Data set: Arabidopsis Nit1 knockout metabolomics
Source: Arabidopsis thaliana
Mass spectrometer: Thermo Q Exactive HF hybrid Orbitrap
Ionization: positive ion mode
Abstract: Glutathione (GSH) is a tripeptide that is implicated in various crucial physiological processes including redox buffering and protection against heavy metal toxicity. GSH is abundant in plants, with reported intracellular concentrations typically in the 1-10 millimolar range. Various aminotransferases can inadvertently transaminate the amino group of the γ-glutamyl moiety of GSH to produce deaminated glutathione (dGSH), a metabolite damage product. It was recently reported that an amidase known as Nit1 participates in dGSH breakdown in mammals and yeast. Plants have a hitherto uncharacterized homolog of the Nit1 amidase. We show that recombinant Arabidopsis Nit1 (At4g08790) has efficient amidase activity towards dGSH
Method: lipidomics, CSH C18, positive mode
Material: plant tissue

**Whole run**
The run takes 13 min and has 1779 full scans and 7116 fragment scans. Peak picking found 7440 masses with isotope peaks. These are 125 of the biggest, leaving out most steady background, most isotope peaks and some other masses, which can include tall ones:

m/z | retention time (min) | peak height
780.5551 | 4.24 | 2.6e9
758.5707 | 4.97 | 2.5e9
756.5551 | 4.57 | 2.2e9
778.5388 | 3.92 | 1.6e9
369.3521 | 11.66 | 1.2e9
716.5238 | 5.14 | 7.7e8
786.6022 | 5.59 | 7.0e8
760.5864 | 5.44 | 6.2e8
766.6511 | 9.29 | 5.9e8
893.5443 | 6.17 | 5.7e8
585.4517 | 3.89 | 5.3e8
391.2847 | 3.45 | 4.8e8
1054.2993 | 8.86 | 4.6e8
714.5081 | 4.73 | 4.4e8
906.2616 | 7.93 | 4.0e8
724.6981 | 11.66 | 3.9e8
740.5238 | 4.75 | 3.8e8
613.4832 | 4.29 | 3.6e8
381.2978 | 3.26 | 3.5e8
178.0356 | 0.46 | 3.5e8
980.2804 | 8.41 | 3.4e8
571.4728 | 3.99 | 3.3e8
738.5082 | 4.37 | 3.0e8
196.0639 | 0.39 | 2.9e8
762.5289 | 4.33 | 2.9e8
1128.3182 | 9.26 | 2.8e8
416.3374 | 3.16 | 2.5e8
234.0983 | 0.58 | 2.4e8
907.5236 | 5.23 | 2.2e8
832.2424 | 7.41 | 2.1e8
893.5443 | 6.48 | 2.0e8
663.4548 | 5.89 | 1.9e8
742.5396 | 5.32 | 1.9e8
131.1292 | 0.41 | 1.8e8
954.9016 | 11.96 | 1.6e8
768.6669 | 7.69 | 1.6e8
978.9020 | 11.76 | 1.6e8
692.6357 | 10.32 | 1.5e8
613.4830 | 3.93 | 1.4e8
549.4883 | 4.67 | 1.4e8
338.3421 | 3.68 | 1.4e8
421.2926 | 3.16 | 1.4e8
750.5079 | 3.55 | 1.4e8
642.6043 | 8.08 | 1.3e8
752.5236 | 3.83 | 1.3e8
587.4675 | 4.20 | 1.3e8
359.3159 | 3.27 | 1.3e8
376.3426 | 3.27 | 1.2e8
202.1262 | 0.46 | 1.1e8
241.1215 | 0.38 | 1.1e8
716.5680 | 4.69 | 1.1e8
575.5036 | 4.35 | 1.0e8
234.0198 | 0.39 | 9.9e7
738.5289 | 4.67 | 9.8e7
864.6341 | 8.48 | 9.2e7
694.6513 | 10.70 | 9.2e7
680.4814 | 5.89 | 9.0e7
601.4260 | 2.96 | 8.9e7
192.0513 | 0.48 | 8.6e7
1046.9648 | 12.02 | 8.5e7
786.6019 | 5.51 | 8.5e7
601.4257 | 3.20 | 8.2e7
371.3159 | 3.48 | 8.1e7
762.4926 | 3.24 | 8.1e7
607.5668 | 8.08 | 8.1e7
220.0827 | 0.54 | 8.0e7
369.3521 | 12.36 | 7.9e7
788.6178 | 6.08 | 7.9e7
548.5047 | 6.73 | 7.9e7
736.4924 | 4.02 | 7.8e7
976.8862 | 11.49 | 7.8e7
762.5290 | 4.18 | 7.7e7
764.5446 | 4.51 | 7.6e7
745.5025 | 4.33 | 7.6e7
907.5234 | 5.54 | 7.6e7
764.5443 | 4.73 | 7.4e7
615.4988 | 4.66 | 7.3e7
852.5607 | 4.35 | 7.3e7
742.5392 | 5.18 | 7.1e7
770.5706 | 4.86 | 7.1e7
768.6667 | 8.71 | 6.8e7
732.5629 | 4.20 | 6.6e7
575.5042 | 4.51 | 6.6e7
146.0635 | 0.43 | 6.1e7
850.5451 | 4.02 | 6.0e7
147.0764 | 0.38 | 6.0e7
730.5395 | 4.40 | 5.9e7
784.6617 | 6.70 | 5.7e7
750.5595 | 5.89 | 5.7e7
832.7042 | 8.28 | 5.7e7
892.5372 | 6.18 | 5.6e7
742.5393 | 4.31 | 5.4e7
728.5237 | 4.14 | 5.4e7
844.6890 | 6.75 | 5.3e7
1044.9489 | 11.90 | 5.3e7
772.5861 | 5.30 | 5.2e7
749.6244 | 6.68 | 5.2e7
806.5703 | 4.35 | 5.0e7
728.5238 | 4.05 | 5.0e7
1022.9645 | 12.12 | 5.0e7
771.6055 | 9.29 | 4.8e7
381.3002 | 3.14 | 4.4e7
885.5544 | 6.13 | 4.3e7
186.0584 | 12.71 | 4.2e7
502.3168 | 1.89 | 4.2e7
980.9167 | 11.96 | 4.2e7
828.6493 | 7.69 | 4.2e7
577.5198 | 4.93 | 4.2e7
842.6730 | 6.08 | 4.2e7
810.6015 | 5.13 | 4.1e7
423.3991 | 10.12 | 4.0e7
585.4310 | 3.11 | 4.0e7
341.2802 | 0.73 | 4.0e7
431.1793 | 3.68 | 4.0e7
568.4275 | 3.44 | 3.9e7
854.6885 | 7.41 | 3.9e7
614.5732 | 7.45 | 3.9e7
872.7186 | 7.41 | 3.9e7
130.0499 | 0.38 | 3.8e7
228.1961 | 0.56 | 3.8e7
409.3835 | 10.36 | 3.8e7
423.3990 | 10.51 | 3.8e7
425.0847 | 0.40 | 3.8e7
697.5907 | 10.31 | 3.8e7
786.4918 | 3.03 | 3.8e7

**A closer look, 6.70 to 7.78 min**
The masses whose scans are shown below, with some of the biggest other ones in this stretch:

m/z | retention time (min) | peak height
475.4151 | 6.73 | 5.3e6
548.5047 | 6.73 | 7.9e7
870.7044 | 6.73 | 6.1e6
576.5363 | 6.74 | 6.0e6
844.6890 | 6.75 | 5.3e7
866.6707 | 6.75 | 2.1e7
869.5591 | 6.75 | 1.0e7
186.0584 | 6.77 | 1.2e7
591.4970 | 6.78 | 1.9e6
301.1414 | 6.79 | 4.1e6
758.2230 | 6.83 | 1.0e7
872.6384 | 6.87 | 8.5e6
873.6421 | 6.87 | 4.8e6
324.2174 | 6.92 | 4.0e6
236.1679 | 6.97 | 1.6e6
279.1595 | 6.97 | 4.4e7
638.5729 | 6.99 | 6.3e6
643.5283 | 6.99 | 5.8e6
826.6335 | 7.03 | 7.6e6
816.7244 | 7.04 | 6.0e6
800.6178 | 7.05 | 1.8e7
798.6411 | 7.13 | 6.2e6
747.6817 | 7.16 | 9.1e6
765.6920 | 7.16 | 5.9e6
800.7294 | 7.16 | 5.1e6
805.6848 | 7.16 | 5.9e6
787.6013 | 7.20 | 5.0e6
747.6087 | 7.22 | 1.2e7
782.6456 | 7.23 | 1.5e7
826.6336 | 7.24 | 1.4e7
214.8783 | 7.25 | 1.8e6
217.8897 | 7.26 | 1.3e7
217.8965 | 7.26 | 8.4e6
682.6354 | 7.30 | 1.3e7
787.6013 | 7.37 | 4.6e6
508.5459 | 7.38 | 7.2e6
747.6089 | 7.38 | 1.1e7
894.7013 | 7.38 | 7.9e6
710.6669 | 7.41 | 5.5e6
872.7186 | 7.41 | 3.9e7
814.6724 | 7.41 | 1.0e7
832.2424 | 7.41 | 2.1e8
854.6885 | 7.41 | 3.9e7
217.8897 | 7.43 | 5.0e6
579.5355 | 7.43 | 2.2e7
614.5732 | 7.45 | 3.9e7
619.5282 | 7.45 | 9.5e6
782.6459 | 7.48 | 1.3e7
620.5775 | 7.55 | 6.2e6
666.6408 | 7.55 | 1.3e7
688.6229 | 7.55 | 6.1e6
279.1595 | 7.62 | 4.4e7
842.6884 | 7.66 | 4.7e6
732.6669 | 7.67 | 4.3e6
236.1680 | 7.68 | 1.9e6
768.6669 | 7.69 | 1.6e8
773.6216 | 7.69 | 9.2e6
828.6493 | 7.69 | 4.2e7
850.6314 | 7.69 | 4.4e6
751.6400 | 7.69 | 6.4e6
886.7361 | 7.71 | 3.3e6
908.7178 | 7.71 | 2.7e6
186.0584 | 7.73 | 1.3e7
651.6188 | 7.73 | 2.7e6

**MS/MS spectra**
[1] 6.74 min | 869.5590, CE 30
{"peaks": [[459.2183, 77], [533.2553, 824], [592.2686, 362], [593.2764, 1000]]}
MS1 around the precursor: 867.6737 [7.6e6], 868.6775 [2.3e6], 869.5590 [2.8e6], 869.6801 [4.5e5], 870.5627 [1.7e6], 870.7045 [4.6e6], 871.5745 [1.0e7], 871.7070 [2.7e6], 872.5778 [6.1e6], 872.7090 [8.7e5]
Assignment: Ion formula probably C55H73N4O5+. Estimated probability 0.51.
Chance of each structure for C55H72N4O5 [M+H]+: C=Cc1c(C)c2cc3nc(c4c5[nH]c(cc6nc(cc1[nH]2)C(C)=C6CC)c(C)c5C(=O)C4C(=O)OC)C(CCC(=O)OCC=C(C)CCC=C(C)CCCC(C)CCCC(C)C)C3C (in silico): 0.13 | other: 0.87
Assigned peaks: 533.2553: C33H33N4O3+ | 592.2686: C35H36N4O5+• | 593.2764: C35H37N4O5+

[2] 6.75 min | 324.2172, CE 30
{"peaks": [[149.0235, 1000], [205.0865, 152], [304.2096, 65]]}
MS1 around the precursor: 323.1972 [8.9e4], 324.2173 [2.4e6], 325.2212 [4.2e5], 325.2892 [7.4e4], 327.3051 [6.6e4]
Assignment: Likely formula C18H26O4 ([M+NH4]+, ion C18H30NO4+). Estimated probability 0.83. Likely class: Benzene and substituted derivatives.
Chance of each structure for C18H26O4 [M+NH4]+: 1-O-butyl 2-O-hexyl benzene-1,2-dicarboxylate, CCCCCCOC(=O)c1ccccc1C(=O)OCCCC: 0.12 | other: 0.88
Assigned peaks: 149.0235: C8H5O3+

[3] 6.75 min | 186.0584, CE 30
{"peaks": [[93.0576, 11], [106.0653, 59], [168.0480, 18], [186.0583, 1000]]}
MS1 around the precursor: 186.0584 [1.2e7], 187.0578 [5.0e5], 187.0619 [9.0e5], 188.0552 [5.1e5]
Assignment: Ion formula probably C8H12NO2S+. The call may need more than this one scan. Estimated probability 0.82.
Assigned peaks: 93.0576: C6H7N+• | 106.0653: C7H8N+ | 168.0480: C8H10NOS+ | 186.0583: precursor

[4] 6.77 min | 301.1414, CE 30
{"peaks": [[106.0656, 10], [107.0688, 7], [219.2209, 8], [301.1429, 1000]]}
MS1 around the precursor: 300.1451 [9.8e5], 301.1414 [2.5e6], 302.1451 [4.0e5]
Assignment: Ion formula C16H22NaO4+; adduct and structure open. This ion alone may not settle the call.

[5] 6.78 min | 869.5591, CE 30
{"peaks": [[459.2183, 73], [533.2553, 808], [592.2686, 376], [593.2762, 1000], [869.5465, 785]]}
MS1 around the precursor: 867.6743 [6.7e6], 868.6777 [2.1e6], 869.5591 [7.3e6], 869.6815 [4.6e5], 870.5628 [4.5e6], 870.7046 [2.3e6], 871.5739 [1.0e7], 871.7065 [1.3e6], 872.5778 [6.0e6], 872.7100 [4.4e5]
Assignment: Ion formula probably C55H73N4O5+. Estimated probability 0.51.
Chance of each structure for C55H72N4O5 [M+H]+: C=Cc1c(C)c2cc3nc(c4c5[nH]c(cc6nc(cc1[nH]2)C(C)=C6CC)c(C)c5C(=O)C4C(=O)OC)C(CCC(=O)OCC=C(C)CCC=C(C)CCCC(C)CCCC(C)C)C3C (in silico): 0.13 | other: 0.87
Assigned peaks: 533.2553: C33H33N4O3+ | 592.2686: C35H36N4O5+• | 593.2762: C35H37N4O5+

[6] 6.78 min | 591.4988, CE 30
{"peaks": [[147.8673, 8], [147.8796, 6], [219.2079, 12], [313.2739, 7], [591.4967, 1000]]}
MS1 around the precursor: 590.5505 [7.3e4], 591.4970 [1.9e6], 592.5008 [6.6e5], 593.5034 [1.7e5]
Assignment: Ion formula probably C35H68NaO5+.
Assigned peaks: 313.2739: C19H37O3+ | 591.4967: precursor

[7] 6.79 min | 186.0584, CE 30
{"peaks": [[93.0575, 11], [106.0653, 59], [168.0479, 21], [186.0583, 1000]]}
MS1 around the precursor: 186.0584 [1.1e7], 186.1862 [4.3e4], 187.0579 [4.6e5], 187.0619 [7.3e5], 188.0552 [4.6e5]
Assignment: Ion formula probably C8H12NO2S+. The call may need more than this one scan. Estimated probability 0.82.
Assigned peaks: 93.0575: C6H7N+• | 106.0653: C7H8N+ | 168.0479: C8H10NOS+ | 186.0583: precursor

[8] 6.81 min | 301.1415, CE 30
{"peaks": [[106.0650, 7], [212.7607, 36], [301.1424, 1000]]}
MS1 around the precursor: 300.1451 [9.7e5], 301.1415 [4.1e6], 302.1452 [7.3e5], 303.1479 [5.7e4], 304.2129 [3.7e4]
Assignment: Ion formula C16H22NaO4+; adduct and structure open. This ion alone may not settle the call.

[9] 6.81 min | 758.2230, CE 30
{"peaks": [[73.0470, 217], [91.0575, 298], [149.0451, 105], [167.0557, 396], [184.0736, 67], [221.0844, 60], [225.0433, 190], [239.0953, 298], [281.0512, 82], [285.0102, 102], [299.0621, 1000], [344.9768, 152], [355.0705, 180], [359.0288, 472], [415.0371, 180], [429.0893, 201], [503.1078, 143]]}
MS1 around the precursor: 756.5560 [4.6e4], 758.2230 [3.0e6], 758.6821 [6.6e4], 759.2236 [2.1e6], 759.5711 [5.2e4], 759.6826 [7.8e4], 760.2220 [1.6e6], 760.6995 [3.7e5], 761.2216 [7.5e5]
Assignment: Reads as siloxane background ion. Estimated probability 0.95.

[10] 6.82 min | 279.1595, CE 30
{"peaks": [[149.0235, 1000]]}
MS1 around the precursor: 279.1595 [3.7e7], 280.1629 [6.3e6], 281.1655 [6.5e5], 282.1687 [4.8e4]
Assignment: [M+H]+ of C16H22O4; a weak lead is Dibutyl phthalate, CCCCOC(=O)c1ccccc1C(=O)OCCCC or something close to it. Estimated probability 0.63. Likely class: Benzene and substituted derivatives.
Chance of each structure for C16H22O4 [M+H]+: Dibutyl phthalate, CCCCOC(=O)c1ccccc1C(=O)OCCCC: 0.48 | Diisobutyl phthalate, CC(C)COC(=O)c1ccccc1C(=O)OCC(C)C: 0.07 | Octyl hydrogen phthalate, CCCCCCCCOC(=O)c1ccccc1C(=O)O: 0.05 | other: 0.40
Assigned peaks: 149.0235: C8H5O3+

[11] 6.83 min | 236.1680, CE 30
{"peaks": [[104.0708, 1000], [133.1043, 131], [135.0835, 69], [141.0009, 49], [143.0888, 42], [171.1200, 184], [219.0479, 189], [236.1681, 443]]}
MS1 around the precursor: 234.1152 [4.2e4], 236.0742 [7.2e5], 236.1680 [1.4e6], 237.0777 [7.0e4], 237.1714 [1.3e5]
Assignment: Tentative formulas, best first: C11H26NO2S+ 0.80. If C11H26NO2S+: fragment formulas: 171.1200 C10H19S+, 143.0888 C8H15S+, 135.0835 C6H15OS+, 133.1043 C7H17S+, 104.0708 C4H10NO2+.

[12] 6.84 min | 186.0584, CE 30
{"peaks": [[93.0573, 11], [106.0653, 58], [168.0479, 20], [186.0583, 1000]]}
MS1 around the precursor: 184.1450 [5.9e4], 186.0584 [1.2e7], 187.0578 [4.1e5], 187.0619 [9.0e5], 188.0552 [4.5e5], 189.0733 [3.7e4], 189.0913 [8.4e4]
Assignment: Ion formula probably C8H12NO2S+. The call may need more than this one scan. Estimated probability 0.82.
Assigned peaks: 93.0573: C6H7N+• | 106.0653: C7H8N+ | 168.0479: C8H10NOS+ | 186.0583: precursor

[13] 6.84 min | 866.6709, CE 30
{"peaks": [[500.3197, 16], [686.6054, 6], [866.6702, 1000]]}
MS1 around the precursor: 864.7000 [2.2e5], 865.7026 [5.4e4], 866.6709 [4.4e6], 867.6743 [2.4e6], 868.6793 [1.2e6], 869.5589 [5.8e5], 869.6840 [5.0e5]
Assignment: Likely formula C48H93NO10 ([M+Na]+, ion C48H93NNaO10+). Estimated probability 0.88. Likely class: Sphingolipids.
Assigned peaks: 500.3197: C24H47NNaO8+ | 686.6054: C42H81NNaO4+ | 866.6702: precursor

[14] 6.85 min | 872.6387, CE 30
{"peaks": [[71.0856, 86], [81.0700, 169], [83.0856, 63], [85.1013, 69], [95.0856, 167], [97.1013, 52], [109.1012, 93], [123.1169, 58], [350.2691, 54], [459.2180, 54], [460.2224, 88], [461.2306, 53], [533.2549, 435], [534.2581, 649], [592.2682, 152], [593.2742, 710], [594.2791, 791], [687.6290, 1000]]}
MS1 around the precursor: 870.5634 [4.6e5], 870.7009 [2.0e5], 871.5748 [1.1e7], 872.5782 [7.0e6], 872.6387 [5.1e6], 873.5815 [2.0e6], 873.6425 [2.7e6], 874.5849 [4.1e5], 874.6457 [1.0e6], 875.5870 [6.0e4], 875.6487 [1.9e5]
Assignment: Ion formula probably C48H91NO10P+. The spectrum may be mixed.

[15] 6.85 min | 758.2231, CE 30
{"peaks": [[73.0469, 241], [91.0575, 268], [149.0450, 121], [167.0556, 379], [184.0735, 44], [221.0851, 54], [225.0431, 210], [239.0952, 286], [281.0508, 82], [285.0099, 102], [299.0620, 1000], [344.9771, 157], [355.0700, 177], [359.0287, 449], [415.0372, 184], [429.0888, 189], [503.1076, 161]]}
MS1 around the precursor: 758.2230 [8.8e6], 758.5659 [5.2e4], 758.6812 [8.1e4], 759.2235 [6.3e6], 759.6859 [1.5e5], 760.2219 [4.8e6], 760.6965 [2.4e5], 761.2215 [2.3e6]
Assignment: Reads as siloxane background ion. Estimated probability 0.95.

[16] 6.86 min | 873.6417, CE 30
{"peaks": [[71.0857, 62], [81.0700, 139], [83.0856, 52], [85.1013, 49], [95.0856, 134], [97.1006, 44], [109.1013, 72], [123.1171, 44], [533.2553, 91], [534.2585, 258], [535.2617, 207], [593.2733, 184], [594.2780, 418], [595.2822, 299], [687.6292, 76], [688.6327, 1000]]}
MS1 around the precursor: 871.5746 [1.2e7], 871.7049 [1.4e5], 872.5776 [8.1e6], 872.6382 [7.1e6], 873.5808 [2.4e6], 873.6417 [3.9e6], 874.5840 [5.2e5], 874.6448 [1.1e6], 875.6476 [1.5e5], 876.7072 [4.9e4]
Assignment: Ion formula probably C48H91NO10P+. The selected precursor is its M+1 isotope peak.

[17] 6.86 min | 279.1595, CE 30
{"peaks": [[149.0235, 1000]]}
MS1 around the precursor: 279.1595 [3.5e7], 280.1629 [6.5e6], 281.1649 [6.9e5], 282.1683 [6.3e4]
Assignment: [M+H]+ of C16H22O4; a weak lead is Dibutyl phthalate, CCCCOC(=O)c1ccccc1C(=O)OCCCC or something close to it. Estimated probability 0.63. Likely class: Benzene and substituted derivatives.
Chance of each structure for C16H22O4 [M+H]+: Dibutyl phthalate, CCCCOC(=O)c1ccccc1C(=O)OCCCC: 0.48 | Diisobutyl phthalate, CC(C)COC(=O)c1ccccc1C(=O)OCC(C)C: 0.07 | Octyl hydrogen phthalate, CCCCCCCCOC(=O)c1ccccc1C(=O)O: 0.05 | other: 0.40
Assigned peaks: 149.0235: C8H5O3+

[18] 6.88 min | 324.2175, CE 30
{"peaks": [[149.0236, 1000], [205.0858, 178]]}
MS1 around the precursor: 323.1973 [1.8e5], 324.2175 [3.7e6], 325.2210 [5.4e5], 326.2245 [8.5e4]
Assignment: Ion formula probably C18H30NO4+. Estimated probability 0.68. Likely class: Benzene and substituted derivatives.
Assigned peaks: 149.0236: C8H5O3+

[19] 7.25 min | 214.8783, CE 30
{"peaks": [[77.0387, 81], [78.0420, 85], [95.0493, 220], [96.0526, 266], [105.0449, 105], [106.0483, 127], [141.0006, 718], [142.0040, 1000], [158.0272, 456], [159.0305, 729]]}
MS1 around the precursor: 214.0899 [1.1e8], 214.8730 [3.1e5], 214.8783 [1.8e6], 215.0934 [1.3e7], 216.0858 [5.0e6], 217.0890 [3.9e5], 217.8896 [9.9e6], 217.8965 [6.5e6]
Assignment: No confident match or formula. The spectrum may be mixed.

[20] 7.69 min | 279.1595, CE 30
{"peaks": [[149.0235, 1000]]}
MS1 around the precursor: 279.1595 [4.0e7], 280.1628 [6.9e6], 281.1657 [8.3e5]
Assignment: [M+H]+ of C16H22O4; a weak lead is Dibutyl phthalate, CCCCOC(=O)c1ccccc1C(=O)OCCCC or something close to it. Estimated probability 0.70. Likely class: Benzene and substituted derivatives.
Chance of each structure for C16H22O4 [M+H]+: Dibutyl phthalate, CCCCOC(=O)c1ccccc1C(=O)OCCCC: 0.48 | Diisobutyl phthalate, CC(C)COC(=O)c1ccccc1C(=O)OCC(C)C: 0.07 | Octyl hydrogen phthalate, CCCCCCCCOC(=O)c1ccccc1C(=O)O: 0.05 | MEHP, CCCCC(CC)COC(=O)c1ccccc1C(=O)O: 0.04 | other: 0.36
Assigned peaks: 149.0235: C8H5O3+

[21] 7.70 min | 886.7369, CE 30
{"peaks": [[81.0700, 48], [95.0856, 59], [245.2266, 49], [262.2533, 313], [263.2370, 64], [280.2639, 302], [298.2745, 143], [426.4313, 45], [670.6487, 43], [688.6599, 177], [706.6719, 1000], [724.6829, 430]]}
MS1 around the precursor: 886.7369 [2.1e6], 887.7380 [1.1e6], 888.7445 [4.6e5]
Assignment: Tentatively the lipid HexCer 45:1;O4 (C51H99NO10, [M+H]+). Estimated probability 0.63.
Assigned peaks: 81.0700: C6H9+ | 95.0856: C7H11+ | 245.2266: C18H29+ | 262.2533: C18H32N+ | 263.2370: C18H31O+ | 280.2639: C18H34NO+ | 298.2745: C18H36NO2+ | 426.4313: C27H56NO2+ | 688.6599: C45H86NO3+ | 706.6719: C45H88NO4+ | 724.6829: C45H90NO5+

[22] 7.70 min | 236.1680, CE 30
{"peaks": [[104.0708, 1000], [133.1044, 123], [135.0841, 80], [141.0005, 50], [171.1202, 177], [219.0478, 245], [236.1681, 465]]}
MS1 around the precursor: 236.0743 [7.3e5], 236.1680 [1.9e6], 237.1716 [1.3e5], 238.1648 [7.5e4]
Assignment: Tentative formulas, best first: C11H26NO2S+ 0.88. If C11H26NO2S+: fragments: 171.1202 C10H19S+, 135.0841 C6H15OS+, 133.1044 C7H17S+, 104.0708 C4H10NO2+.

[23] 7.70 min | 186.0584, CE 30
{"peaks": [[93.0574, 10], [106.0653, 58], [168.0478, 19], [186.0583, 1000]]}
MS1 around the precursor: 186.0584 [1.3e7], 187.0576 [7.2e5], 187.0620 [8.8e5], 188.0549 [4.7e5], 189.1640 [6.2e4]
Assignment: Ion formula probably C8H12NO2S+. The call may need more than this one scan. Estimated probability 0.80.
Assigned peaks: 93.0574: C6H7N+• | 106.0653: C7H8N+ | 168.0478: C8H10NOS+ | 186.0583: precursor

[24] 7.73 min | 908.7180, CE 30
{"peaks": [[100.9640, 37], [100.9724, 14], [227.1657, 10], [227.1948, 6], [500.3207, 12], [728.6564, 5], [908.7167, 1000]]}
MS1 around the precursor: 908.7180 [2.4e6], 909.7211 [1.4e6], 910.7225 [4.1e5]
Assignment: Elutes with scan 21, and together they fit one molecule, C51H99NO10, as [M+H]+ there and [M+Na]+ here. So this ion is probably C51H99NNaO10+.

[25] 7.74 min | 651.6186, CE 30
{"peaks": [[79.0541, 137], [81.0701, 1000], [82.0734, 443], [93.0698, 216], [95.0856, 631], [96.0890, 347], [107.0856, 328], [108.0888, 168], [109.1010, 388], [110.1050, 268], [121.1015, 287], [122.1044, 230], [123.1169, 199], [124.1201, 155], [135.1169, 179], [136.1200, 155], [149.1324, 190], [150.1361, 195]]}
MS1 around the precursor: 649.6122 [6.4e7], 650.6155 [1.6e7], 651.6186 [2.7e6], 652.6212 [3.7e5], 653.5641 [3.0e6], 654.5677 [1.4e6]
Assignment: By mass alone: 149.1324 C11H17+, 135.1169 C10H15+, 123.1169 C9H15+, 109.1010 C8H13+, 107.0856 C8H11+, 95.0856 C7H11+, 93.0698 C7H9+, 81.0701 C6H9+, 79.0541 C6H7+.

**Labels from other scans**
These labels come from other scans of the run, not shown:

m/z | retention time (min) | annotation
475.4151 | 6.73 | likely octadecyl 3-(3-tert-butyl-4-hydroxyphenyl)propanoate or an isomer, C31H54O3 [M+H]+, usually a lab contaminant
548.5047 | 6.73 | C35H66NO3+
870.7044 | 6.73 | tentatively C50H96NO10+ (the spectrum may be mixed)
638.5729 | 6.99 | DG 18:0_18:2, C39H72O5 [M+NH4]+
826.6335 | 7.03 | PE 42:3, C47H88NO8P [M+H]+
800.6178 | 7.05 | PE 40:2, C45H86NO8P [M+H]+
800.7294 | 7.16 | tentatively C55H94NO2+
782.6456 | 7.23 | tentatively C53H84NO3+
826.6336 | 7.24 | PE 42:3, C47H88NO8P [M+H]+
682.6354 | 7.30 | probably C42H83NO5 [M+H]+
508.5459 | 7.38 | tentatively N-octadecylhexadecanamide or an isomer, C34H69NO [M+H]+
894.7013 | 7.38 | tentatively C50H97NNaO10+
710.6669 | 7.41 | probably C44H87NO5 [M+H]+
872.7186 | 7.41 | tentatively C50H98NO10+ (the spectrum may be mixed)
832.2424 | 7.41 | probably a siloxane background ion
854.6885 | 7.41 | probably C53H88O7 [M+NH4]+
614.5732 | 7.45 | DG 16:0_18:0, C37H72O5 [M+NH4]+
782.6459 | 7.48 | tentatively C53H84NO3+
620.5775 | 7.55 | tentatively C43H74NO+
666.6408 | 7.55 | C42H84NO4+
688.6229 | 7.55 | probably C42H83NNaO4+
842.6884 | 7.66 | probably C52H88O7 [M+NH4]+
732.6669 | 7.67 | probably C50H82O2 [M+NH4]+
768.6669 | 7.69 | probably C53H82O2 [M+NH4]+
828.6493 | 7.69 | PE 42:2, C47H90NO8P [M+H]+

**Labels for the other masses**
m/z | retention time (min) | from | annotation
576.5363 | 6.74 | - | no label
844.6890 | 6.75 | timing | probably [M+H]+ of the molecule that gives 866.6707 (C48H93NO10)
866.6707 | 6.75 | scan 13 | probably C48H93NO10 [M+Na]+
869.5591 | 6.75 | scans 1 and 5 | tentatively C55H73N4O5+
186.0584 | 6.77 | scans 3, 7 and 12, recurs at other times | tentatively C8H12NO2S+ (perhaps background, or a peak's tail)
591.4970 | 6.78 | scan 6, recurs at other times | tentatively C35H68NaO5+ (perhaps background, or a peak's tail)
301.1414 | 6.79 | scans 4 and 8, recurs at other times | probably C16H22NaO4+ (perhaps background, or a peak's tail)
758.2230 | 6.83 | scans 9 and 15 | probably a siloxane background ion
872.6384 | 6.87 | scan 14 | tentatively C48H91NO10P+ (the spectrum may be mixed)
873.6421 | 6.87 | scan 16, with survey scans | probably an isotope peak of 872.6384
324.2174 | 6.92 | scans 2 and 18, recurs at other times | probably C18H26O4 [M+NH4]+ (perhaps background, or a peak's tail)
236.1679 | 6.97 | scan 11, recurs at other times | no label (perhaps background, or a peak's tail)
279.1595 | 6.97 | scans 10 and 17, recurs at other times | tentatively Dibutyl phthalate or an isomer, C16H22O4 [M+H]+, usually a lab contaminant (perhaps background, or a peak's tail)
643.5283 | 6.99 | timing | probably [M+Na]+ of the molecule that gives 638.5729 (DG 18:0_18:2)
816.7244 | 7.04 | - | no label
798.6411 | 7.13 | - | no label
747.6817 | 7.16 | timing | probably [M+H-2H2O]+ of the molecule that gives 800.7294 (tentatively C55H90O2)
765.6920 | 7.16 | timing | probably [M+H-H2O]+ of the molecule that gives 800.7294 (tentatively C55H90O2)
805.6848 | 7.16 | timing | probably [M+Na]+ of the molecule that gives 800.7294 (tentatively C55H90O2)
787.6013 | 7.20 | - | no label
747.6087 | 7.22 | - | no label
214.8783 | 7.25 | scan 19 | no label
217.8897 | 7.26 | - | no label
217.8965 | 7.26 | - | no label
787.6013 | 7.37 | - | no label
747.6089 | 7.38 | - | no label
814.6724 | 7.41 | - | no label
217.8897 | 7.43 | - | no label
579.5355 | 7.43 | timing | probably [M+H-H2O]+ of the molecule that gives 614.5732 (DG 16:0_18:0)
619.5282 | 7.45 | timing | probably [M+Na]+ of the molecule that gives 614.5732 (DG 16:0_18:0)
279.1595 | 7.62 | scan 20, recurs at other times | tentatively Dibutyl phthalate or an isomer, C16H22O4 [M+H]+, usually a lab contaminant (perhaps background, or a peak's tail)
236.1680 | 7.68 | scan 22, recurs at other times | no label (perhaps background, or a peak's tail)
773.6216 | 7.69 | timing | probably [M+Na]+ of the molecule that gives 768.6669 (C53H82O2)
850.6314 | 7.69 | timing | probably [M+Na]+ of the molecule that gives 828.6493 (PE 42:2)
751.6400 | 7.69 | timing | probably [M+H]+ of the molecule that gives 768.6669 (C53H82O2)
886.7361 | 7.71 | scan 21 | tentatively HexCer 45:1;O4, C51H99NO10 [M+H]+
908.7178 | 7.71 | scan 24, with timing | probably [M+Na]+ of the molecule that gives 886.7361 (tentatively HexCer 45:1;O4)
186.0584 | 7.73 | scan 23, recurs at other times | tentatively C8H12NO2S+ (perhaps background, or a peak's tail)
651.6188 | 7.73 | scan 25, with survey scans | probably an isotope peak of 648.6091

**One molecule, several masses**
- At 6.75 min, 2 masses probably come from one molecule, C48H93NO10: 866.6707 [M+Na]+ and 844.6890 [M+H]+.
- At 6.99 min, 2 masses probably come from one molecule, DG 18:0_18:2 (C39H72O5): 638.5729 [M+NH4]+ and 643.5283 [M+Na]+.
- At 7.16 min, 4 masses probably come from one molecule, C55H90O2: 800.7294 [M+NH4]+, 805.6848 [M+Na]+, 765.6920 [M+H-H2O]+ and 747.6817 [M+H-2H2O]+.
- At 7.45 min, 3 masses probably come from one molecule, DG 16:0_18:0 (C37H72O5): 614.5732 [M+NH4]+, 619.5282 [M+Na]+ and 579.5355 [M+H-H2O]+.
- At 7.69 min, 2 masses probably come from one molecule, PE 42:2 (C47H90NO8P): 828.6493 [M+H]+ and 850.6314 [M+Na]+.
- At 7.69 min, 3 masses probably come from one molecule, C53H82O2: 768.6669 [M+NH4]+, 751.6400 [M+H]+ and 773.6216 [M+Na]+.
- At 7.71 min, 2 masses probably come from one molecule, tentatively HexCer 45:1;O4 (C51H99NO10): 886.7361 [M+H]+ and 908.7178 [M+Na]+.